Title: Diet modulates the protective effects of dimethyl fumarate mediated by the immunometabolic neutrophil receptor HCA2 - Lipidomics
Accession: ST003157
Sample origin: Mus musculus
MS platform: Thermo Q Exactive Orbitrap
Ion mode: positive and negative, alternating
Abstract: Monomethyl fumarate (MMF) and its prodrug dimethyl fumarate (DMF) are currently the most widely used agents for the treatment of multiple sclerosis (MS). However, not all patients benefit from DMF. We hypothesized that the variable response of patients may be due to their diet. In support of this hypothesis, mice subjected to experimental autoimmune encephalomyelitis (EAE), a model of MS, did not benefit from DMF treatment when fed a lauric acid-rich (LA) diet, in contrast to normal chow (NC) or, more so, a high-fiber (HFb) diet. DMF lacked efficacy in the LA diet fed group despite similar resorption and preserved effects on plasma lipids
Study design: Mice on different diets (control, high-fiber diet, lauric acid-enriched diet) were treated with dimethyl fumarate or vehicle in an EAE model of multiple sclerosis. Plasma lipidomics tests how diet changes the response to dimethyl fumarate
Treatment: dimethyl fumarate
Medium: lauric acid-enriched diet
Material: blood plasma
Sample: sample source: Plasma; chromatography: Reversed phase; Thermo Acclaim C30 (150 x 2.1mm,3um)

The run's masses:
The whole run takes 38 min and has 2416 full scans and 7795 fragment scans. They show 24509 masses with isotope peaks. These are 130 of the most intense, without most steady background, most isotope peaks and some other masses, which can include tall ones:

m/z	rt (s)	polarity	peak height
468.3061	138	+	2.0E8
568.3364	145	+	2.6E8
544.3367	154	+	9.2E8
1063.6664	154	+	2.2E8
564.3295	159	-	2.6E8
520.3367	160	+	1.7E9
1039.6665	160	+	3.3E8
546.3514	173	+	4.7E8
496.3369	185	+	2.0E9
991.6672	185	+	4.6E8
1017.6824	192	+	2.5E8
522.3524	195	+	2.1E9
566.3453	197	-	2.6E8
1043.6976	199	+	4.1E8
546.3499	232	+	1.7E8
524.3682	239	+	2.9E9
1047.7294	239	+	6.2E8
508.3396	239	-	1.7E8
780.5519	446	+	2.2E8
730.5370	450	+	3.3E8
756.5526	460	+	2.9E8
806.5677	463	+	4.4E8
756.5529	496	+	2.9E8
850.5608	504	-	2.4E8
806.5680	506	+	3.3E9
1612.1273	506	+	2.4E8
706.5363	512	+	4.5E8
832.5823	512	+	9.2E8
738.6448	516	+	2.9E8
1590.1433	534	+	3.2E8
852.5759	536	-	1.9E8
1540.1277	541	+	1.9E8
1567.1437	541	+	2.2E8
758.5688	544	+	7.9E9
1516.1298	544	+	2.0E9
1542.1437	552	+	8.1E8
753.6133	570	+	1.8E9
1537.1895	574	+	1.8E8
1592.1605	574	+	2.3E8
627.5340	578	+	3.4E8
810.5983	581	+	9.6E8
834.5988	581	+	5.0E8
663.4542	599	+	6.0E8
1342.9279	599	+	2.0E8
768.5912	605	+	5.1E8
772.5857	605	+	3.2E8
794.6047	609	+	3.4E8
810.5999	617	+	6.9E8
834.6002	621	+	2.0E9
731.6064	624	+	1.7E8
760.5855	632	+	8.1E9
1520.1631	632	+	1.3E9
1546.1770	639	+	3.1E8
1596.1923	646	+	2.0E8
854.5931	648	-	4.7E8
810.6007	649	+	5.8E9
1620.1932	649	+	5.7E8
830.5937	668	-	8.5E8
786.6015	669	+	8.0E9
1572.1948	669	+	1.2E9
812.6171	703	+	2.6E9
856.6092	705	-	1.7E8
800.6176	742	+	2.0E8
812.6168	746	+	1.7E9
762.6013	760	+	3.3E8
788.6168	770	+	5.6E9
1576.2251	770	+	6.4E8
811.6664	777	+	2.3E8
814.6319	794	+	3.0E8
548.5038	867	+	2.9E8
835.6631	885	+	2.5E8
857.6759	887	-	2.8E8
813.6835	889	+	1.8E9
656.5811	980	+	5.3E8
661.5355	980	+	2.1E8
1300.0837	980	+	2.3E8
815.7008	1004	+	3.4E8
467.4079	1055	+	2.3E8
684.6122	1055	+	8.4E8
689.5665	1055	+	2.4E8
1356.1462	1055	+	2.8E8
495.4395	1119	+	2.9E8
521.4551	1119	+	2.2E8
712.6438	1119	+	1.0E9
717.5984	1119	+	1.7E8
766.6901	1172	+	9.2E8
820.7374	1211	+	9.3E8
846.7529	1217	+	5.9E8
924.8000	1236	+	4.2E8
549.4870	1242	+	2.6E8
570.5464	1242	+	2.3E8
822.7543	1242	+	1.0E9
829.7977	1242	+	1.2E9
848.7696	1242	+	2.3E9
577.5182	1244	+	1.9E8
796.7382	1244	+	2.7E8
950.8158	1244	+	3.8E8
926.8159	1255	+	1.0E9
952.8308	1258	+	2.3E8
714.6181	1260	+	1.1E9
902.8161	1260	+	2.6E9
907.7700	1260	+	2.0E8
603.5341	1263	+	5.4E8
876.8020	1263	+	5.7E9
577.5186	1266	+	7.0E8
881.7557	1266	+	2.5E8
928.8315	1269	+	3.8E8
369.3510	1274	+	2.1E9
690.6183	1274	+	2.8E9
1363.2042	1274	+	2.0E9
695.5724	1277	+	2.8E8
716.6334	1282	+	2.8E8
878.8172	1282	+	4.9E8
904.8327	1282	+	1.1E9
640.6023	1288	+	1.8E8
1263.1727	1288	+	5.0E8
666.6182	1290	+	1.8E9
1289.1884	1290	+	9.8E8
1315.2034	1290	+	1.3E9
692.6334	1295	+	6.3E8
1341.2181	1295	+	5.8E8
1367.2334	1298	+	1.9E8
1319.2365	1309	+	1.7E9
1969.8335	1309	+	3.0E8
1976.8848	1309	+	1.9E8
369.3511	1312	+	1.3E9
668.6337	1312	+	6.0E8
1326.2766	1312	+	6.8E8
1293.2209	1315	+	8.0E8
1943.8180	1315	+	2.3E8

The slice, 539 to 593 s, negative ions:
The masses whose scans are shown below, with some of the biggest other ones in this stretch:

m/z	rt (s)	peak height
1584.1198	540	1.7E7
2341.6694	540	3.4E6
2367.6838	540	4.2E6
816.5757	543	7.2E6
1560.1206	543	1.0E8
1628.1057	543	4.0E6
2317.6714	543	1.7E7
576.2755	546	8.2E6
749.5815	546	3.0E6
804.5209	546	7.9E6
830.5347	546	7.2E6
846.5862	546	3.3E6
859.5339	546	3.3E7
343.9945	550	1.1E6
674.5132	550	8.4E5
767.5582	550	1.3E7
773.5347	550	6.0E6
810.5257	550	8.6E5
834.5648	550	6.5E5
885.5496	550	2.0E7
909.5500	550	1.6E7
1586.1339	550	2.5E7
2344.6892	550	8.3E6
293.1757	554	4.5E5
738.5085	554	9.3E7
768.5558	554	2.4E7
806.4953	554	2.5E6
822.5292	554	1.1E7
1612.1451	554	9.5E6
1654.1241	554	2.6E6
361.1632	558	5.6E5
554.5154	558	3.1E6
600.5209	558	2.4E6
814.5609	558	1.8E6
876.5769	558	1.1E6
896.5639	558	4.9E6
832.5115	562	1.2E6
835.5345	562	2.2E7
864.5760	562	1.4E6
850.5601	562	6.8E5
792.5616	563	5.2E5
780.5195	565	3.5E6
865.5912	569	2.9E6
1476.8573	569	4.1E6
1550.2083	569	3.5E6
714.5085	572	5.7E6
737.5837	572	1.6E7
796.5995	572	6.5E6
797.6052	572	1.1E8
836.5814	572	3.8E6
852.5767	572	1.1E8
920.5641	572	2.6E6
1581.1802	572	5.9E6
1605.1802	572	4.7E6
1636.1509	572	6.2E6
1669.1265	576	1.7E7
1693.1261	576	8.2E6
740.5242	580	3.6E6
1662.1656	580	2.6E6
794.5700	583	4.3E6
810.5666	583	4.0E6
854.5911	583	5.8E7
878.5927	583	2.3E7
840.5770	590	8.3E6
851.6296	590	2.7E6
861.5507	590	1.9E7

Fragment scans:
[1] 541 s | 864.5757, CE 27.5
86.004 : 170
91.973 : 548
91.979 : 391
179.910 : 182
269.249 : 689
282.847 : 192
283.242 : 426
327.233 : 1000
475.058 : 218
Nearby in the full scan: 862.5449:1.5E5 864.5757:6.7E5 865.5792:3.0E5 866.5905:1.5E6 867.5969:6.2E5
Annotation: Tentative composition C48H83NO10P-.
Fragment ions:
283.242 = C21H31-
269.249 = C17H33O2-

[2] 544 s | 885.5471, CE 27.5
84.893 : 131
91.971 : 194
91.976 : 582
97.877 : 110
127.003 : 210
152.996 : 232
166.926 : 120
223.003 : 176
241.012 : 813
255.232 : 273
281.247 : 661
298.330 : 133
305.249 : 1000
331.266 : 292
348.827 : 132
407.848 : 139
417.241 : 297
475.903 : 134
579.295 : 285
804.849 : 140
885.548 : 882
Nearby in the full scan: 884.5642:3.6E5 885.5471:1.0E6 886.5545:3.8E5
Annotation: Fragments are those of a phosphatidylinositol. Mass fits PI 38:4, C47H83O13P, as [M-H]-.
Fragment ions:
885.548 = C47H82O13P- (precursor)
579.295 = C27H48O11P-
331.266 = C22H35O2-
305.249 = C20H33O2-
281.247 = C18H33O2-
255.232 = C16H31O2-
241.012 = C6H10O8P-
152.996 = C3H6O5P-
127.003 = C5H3O4-

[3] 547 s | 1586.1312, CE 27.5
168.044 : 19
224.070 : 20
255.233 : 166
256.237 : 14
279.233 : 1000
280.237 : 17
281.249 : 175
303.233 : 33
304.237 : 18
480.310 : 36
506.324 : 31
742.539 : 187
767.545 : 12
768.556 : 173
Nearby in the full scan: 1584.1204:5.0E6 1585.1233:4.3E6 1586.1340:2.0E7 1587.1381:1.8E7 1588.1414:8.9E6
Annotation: Tentative composition C90H159N2O16P2-. Another ion of the same compound would help confirm this.
Fragment ions:
281.249 = C18H33O2-
279.233 = C18H31O2-
255.233 = C16H31O2-

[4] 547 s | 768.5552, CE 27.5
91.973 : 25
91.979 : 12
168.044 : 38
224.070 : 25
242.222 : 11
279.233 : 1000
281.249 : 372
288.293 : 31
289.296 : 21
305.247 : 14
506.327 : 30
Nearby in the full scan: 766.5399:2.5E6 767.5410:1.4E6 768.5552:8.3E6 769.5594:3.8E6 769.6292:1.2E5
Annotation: Likely formula C43H80NO8P ([M-H]-, ion C43H79NO8P-). Likely class: Glycerophospholipids.
Candidates for C43H80NO8P [M-H]-, with the chance of each:
PE-NMe2(18:2(9Z,12Z)/18:1(9Z)), CCCCCC=CCC=CCCCCCCCC(=O)OCC(COP(=O)(O)OCCN(C)C)OC(=O)CCCCCCCC=CCCCCCCCC, p=0.14
PE-NMe2(18:1(9Z)/18:2(9Z,12Z)), CCCCCC=CCC=CCCCCCCCC(=O)OC(COC(=O)CCCCCCCC=CCCCCCCCC)COP(=O)(O)OCCN(C)C, p=0.03
something else, p=0.83
Fragment ions:
281.249 = C18H33O2-
279.233 = C18H31O2-

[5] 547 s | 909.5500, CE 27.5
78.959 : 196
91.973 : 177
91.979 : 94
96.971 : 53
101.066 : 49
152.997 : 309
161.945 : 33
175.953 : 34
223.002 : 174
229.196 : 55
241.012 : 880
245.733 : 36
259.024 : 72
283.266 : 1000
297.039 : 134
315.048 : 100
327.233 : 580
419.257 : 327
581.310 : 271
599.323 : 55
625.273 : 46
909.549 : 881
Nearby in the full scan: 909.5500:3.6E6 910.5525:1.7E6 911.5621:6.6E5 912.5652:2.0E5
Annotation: [M-H]- of PI 18:0_22:6, C49H83O13P (rule-based lipid annotation).
Fragment ions:
909.549 = C49H82O13P- (precursor)
581.310 = C27H50O11P-
297.039 = C9H14O9P-
283.266 = C18H35O2-
241.012 = C6H10O8P-
229.196 = C17H25-
223.002 = C6H8O7P-
152.997 = C3H6O5P-
96.971 = H2O4P-
78.959 = O3P-

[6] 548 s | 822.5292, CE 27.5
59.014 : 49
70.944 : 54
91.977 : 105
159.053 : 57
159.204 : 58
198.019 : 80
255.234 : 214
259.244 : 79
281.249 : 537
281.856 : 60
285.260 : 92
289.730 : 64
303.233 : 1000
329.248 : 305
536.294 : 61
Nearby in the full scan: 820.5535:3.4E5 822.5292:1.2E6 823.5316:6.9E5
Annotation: Probably PS 39:5, C45H78NO10P, as [M-H]-.
Fragment ions:
329.248 = C22H33O2-
303.233 = C20H31O2-
285.260 = C21H33-
281.249 = C18H33O2-
259.244 = C19H31-
255.234 = C16H31O2-
59.014 = C2H3O2-

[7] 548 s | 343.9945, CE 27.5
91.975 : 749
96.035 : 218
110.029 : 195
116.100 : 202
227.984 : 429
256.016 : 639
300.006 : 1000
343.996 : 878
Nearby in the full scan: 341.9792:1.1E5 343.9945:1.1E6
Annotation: Reads as inorganic or metal-containing ion. A better scan would help confirm this.

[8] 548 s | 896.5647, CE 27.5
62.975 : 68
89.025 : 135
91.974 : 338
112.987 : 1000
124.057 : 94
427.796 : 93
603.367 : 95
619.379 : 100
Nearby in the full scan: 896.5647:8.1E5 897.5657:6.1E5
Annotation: Tentative composition C48H83NO12P-. Another ion of the same compound would help confirm this.
Fragment ions:
619.379 = C35H56O7P-
603.367 = C31H56O9P-
112.987 = C4HO4-
89.025 = C3H5O3-

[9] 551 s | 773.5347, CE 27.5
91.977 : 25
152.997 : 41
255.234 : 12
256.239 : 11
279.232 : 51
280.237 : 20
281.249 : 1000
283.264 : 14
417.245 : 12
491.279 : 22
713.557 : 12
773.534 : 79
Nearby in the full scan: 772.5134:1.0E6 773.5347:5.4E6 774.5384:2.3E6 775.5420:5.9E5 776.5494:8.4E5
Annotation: The fragments point to phosphatidylglycerol (or its isomer BMP): PG 18:1_18:1, C42H79O10P, [M-H]-.
Fragment ions:
773.534 = C42H78O10P- (precursor)
281.249 = C18H33O2-
279.232 = C18H31O2-
152.997 = C3H6O5P-

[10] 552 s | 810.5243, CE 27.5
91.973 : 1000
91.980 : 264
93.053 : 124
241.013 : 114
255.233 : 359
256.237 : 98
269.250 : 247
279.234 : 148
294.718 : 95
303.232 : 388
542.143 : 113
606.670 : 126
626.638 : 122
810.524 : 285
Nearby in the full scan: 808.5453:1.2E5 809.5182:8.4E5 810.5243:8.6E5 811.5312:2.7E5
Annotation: Tentative composition C44H77NO10P-. Another ion of the same compound would help confirm this. Much of the strong signal is not assigned to this ion.

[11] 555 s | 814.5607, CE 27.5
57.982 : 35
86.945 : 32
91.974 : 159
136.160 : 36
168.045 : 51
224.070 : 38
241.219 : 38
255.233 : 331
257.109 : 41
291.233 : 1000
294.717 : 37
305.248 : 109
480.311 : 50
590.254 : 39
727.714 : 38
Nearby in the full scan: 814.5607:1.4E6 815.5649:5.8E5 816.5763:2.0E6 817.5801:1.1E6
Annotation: Elutes with scan 4, and together they fit one molecule, C43H80NO8P, as [M-H]- there and [M+HCOO]- here. That would make the ion C44H81NO10P-.
Fragment ions:
480.311 = C23H47NO7P-
305.248 = C20H33O2-
291.233 = C19H31O2-
255.233 = C16H31O2-

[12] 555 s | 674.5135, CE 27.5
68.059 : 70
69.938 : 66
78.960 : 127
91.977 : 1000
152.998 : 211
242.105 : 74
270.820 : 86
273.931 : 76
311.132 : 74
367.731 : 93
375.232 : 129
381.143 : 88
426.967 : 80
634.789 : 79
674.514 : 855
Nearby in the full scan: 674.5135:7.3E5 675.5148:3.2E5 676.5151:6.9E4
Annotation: Tentative composition C37H73NO7P-. This spectrum alone may not be enough to confirm it.

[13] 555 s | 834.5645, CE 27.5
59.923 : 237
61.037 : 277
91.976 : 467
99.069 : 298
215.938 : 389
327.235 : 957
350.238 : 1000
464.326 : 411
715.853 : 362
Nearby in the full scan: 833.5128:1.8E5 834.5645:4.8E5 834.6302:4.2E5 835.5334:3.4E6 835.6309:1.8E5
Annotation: Tentatively the lipid PC O-38:7 (C46H80NO7P, [M+HCOO]-).
Fragment ions:
350.238 = C20H32NO4-
327.235 = C22H31O2-

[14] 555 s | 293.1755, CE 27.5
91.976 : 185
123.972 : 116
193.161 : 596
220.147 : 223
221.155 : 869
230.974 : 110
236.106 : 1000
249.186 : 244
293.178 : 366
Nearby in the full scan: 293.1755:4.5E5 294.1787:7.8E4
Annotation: [M-H]- of C17H26O4; probably CC(C)(C)C1=CC(O)(CCC(=O)O)C=C(C(C)(C)C)C1=O or a near isomer. Likely class: Prenol lipids.
Candidates for C17H26O4 [M-H]-, with the chance of each:
CC(C)(C)C1=CC(O)(CCC(=O)O)C=C(C(C)(C)C)C1=O, p=0.43
something else, p=0.57
Fragment ions:
293.178 = C17H25O4- (precursor)
249.186 = C16H25O2- (CO2 lost)
221.155 = C14H21O2- (C3H4O2 lost)
193.161 = C13H21O-

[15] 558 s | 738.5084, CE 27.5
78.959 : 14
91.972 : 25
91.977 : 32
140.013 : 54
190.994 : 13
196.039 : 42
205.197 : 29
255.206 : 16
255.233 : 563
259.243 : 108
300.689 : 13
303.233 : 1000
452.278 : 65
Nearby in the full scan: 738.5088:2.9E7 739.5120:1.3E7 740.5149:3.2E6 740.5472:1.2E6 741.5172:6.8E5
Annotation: Lipid: PE 16:0_20:4 (C41H74NO8P, [M-H]-).
Fragment ions:
452.278 = C21H43NO7P-
303.233 = C20H31O2-
259.243 = C19H31-
255.233 = C16H31O2-
196.039 = C5H11NO5P-
140.013 = C2H7NO4P-

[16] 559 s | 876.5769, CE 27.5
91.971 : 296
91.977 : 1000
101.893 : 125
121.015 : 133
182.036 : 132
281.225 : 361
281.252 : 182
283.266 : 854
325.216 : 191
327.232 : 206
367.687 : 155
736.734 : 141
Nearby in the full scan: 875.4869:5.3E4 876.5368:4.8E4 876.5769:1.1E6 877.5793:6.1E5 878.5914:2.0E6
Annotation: Tentative composition C49H83NO10P-. This spectrum alone may not be enough to confirm it. Much of the strong signal is not assigned to this ion.

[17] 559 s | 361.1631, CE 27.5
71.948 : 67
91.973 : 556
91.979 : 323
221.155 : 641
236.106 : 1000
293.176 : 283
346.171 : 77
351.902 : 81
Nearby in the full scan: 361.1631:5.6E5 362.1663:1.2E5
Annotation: Appears at about the same time as scan 14, and the two masses fit one molecule, C17H26O4, as [M-H]- there and [M-H+HCOONa]- here. So this ion is probably C18H26NaO6-.

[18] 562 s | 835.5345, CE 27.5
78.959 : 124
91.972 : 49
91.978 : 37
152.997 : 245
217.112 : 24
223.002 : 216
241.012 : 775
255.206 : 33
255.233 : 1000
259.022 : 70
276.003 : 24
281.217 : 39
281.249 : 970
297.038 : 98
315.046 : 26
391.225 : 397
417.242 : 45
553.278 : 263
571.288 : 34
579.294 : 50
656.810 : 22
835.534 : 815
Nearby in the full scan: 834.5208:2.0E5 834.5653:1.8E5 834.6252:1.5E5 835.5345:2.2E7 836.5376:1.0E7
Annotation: Lipid: PI 16:0_18:1 (C43H81O13P, [M-H]-).
Fragment ions:
835.534 = C43H80O13P- (precursor)
579.294 = C27H48O11P-
553.278 = C25H46O11P-
391.225 = C19H36O6P-
281.249 = C18H33O2-
255.233 = C16H31O2-
241.012 = C6H10O8P-
223.002 = C6H8O7P-
152.997 = C3H6O5P-
78.959 = O3P-

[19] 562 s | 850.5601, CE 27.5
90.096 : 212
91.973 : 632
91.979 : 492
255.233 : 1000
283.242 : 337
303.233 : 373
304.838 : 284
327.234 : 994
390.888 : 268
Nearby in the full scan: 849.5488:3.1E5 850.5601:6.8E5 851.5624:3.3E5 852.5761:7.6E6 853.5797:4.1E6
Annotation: Likely formula C46H80NO8P ([M+HCOO]-, ion C47H81NO10P-). Likely class: Glycerophospholipids.
Fragment ions:
303.233 = C20H31O2-
283.242 = C21H31-
255.233 = C16H31O2-

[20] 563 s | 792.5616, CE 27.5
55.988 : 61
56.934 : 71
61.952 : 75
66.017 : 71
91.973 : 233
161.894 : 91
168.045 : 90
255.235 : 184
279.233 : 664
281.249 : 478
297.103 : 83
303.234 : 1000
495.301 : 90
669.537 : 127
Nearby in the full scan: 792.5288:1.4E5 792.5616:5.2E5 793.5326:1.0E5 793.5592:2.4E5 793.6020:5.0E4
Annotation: Tentatively PE-NMe2(20:4(8Z,11Z,14Z,17Z)/18:1(11Z)), CCC=CCC=CCC=CCC=CCCCCCCC(=O)OCC(COP(=O)(O)OCCN(C)C)OC(=O)CCCCCCCCCC=CCCCCCC or a related isomer (C45H80NO8P, [M-H]-).
Candidates for C45H80NO8P [M-H]-, with the chance of each:
PE-NMe2(20:4(8Z,11Z,14Z,17Z)/18:1(11Z)), CCC=CCC=CCC=CCC=CCCCCCCC(=O)OCC(COP(=O)(O)OCCN(C)C)OC(=O)CCCCCCCCCC=CCCCCCC, p=0.10
PE-NMe2(18:1(11Z)/20:4(8Z,11Z,14Z,17Z)), CCC=CCC=CCC=CCC=CCCCCCCC(=O)OC(COC(=O)CCCCCCCCCC=CCCCCCC)COP(=O)(O)OCCN(C)C, p=0.08
something else, p=0.82
Fragment ions:
303.234 = C20H31O2-
281.249 = C18H33O2-
279.233 = C18H31O2-
255.235 = C16H31O2-

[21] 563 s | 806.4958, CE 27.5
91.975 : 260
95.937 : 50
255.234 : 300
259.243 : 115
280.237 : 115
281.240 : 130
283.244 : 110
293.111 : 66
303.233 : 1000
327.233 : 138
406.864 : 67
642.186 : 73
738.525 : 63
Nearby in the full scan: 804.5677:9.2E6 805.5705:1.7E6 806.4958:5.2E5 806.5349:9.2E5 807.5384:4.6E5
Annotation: Appears at about the same time as scan 15, and together they fit one molecule, C41H74NO8P, as [M-H]- there and [M-H+HCOONa]- here. [M-H+HCOONa]- of PE 36:4, C41H74NO8P. Another ion of the same compound would help confirm this.
Fragment ions:
255.234 = C16H31O2-

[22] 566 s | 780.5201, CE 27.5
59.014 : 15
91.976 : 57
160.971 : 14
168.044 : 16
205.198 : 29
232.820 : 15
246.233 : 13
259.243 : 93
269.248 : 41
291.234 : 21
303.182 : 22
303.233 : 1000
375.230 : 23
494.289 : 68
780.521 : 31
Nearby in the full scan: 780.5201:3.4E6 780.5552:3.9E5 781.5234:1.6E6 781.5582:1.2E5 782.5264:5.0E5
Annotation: Tentative composition C43H75NO9P-.
Candidates for C43H76NO9P [M-H]-, with the chance of each:
CCCCCC=CCC=CCC=CCC=CCCCC(=O)OC(COC(C)=O)COP(=O)(O)OCCNC(=O)CCCCCCCCCCCCCCC, p=0.21
CCCCCC=CCC=CCC=CCC=CCCCC(=O)OCC(COP(=O)(O)OCCNC(=O)CCCCCCCCCCCCCCC)OC(C)=O, p=0.08
something else, p=0.71
Fragment ions:
780.521 = C43H75NO9P- (precursor)
494.289 = C23H45NO8P-
303.233 = C20H31O2-
269.248 = C17H33O2-
259.243 = C19H31-

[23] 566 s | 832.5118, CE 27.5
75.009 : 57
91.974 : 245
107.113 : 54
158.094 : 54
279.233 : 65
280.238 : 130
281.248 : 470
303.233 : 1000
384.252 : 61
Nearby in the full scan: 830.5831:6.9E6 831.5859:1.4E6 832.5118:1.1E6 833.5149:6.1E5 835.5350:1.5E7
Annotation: [M-H+HCOONa]- of PE 38:5, C43H76NO8P. Another ion of the same compound would help confirm this.
Fragment ions:
75.009 = C2H3O3-

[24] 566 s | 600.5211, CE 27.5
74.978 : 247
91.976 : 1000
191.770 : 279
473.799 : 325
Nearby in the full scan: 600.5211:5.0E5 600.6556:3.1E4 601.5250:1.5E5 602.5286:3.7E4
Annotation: Tentative composition C35H70NO6-. A better scan would help confirm this.

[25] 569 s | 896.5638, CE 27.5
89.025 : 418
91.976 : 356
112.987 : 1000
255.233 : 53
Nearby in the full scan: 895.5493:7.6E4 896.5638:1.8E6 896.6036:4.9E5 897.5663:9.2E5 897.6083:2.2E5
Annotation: Tentative composition C48H83NO12P-. Another ion of the same compound would help confirm this.
Fragment ions:
255.233 = C16H31O2-
112.987 = C4HO4-
89.025 = C3H5O3-

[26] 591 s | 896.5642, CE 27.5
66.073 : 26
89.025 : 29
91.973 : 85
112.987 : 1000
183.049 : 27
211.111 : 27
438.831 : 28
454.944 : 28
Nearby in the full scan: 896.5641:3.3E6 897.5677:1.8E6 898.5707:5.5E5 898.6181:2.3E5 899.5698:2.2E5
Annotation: Tentative composition C48H83NO12P-. Another ion of the same compound would help confirm this.
Fragment ions:
112.987 = C4HO4-

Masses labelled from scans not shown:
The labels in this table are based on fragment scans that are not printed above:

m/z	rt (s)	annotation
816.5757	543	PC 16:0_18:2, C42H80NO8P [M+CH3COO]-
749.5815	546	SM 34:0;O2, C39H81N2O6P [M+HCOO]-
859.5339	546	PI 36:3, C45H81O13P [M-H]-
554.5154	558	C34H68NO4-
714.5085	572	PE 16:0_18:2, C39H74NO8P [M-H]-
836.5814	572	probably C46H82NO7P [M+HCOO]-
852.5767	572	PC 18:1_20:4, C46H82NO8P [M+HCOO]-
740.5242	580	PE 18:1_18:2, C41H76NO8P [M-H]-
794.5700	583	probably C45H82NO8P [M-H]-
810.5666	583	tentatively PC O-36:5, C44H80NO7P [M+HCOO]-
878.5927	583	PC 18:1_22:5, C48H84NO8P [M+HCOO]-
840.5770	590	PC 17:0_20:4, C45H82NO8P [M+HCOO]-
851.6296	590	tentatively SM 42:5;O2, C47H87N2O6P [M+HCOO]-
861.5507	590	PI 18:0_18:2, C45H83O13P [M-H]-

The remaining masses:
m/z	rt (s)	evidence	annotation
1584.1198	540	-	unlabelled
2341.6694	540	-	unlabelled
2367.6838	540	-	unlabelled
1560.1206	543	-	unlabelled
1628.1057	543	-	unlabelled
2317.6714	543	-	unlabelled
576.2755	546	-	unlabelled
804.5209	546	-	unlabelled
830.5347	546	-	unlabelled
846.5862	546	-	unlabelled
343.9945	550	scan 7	probably an inorganic or metal-containing ion
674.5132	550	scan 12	tentatively C37H73NO7P-
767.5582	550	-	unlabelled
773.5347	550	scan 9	PG 18:1_18:1 or its isomer BMP, C42H79O10P [M-H]-
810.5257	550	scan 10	tentatively C44H77NO10P- (the spectrum may be mixed)
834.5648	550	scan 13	tentatively PC O-38:7, C46H80NO7P [M+HCOO]-
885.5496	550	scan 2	PI 38:4, C47H83O13P [M-H]-
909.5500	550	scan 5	PI 18:0_22:6, C49H83O13P [M-H]-
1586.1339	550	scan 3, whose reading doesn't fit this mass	unlabelled
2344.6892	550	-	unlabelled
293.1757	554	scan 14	likely CC(C)(C)C1=CC(O)(CCC(=O)O)C=C(C(C)(C)C)C1=O or an isomer, C17H26O4 [M-H]-, usually a lab contaminant
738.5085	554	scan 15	PE 16:0_20:4, C41H74NO8P [M-H]-
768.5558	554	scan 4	probably C43H80NO8P [M-H]-
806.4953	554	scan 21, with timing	probably [M-H+HCOONa]- of the molecule that gives 738.5085 (PE 16:0_20:4)
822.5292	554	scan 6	likely PS 39:5, C45H78NO10P [M-H]-
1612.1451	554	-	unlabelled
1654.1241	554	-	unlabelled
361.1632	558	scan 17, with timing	probably [M-H+HCOONa]- of the molecule that gives 293.1757 (likely CC(C)(C)C1=CC(O)(CCC(=O)O)C=C(C(C)(C)C)C1=O or an isomer), usually a lab contaminant
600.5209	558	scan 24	tentatively C35H70NO6-
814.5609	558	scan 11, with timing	probably [M+HCOO]- of the molecule that gives 768.5558 (C43H80NO8P)
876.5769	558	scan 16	tentatively C49H83NO10P- (the spectrum may be mixed)
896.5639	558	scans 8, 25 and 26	tentatively C48H83NO12P-
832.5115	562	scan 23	likely PE 38:5, C43H76NO8P [M-H+HCOONa]-
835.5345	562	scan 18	PI 16:0_18:1, C43H81O13P [M-H]-
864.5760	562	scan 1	tentatively C48H83NO10P-
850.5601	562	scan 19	probably C46H80NO8P [M+HCOO]-
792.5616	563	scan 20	tentatively PE-NMe2(20:4(8Z,11Z,14Z,17Z)/18:1(11Z)) or an isomer, C45H80NO8P [M-H]-
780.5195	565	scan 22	tentatively C43H75NO9P-
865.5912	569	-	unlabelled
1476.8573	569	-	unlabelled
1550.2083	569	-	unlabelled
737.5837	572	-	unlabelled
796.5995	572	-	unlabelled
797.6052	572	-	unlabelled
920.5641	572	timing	probably [M+HCOO+HCOONa]- of the molecule that gives 852.5767 (PC 18:1_20:4)
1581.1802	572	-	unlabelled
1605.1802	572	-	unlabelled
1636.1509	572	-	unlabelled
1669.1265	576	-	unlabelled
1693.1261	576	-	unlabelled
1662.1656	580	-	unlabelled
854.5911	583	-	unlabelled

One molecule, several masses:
- At 554 s, 2 masses probably come from one molecule, PE 16:0_20:4 (C41H74NO8P): 738.5085 [M-H]- and 806.4953 [M-H+HCOONa]-.
- At 554 s, 2 masses probably come from one molecule, likely CC(C)(C)C1=CC(O)(CCC(=O)O)C=C(C(C)(C)C)C1=O or an isomer (C17H26O4), usually a lab contaminant: 293.1757 [M-H]- and 361.1632 [M-H+HCOONa]-.
- At 554 s, 2 masses probably come from one molecule, C43H80NO8P: 768.5558 [M-H]- and 814.5609 [M+HCOO]-.
- At 572 s, 2 masses probably come from one molecule, PC 18:1_20:4 (C46H82NO8P): 852.5767 [M+HCOO]- and 920.5641 [M+HCOO+HCOONa]-.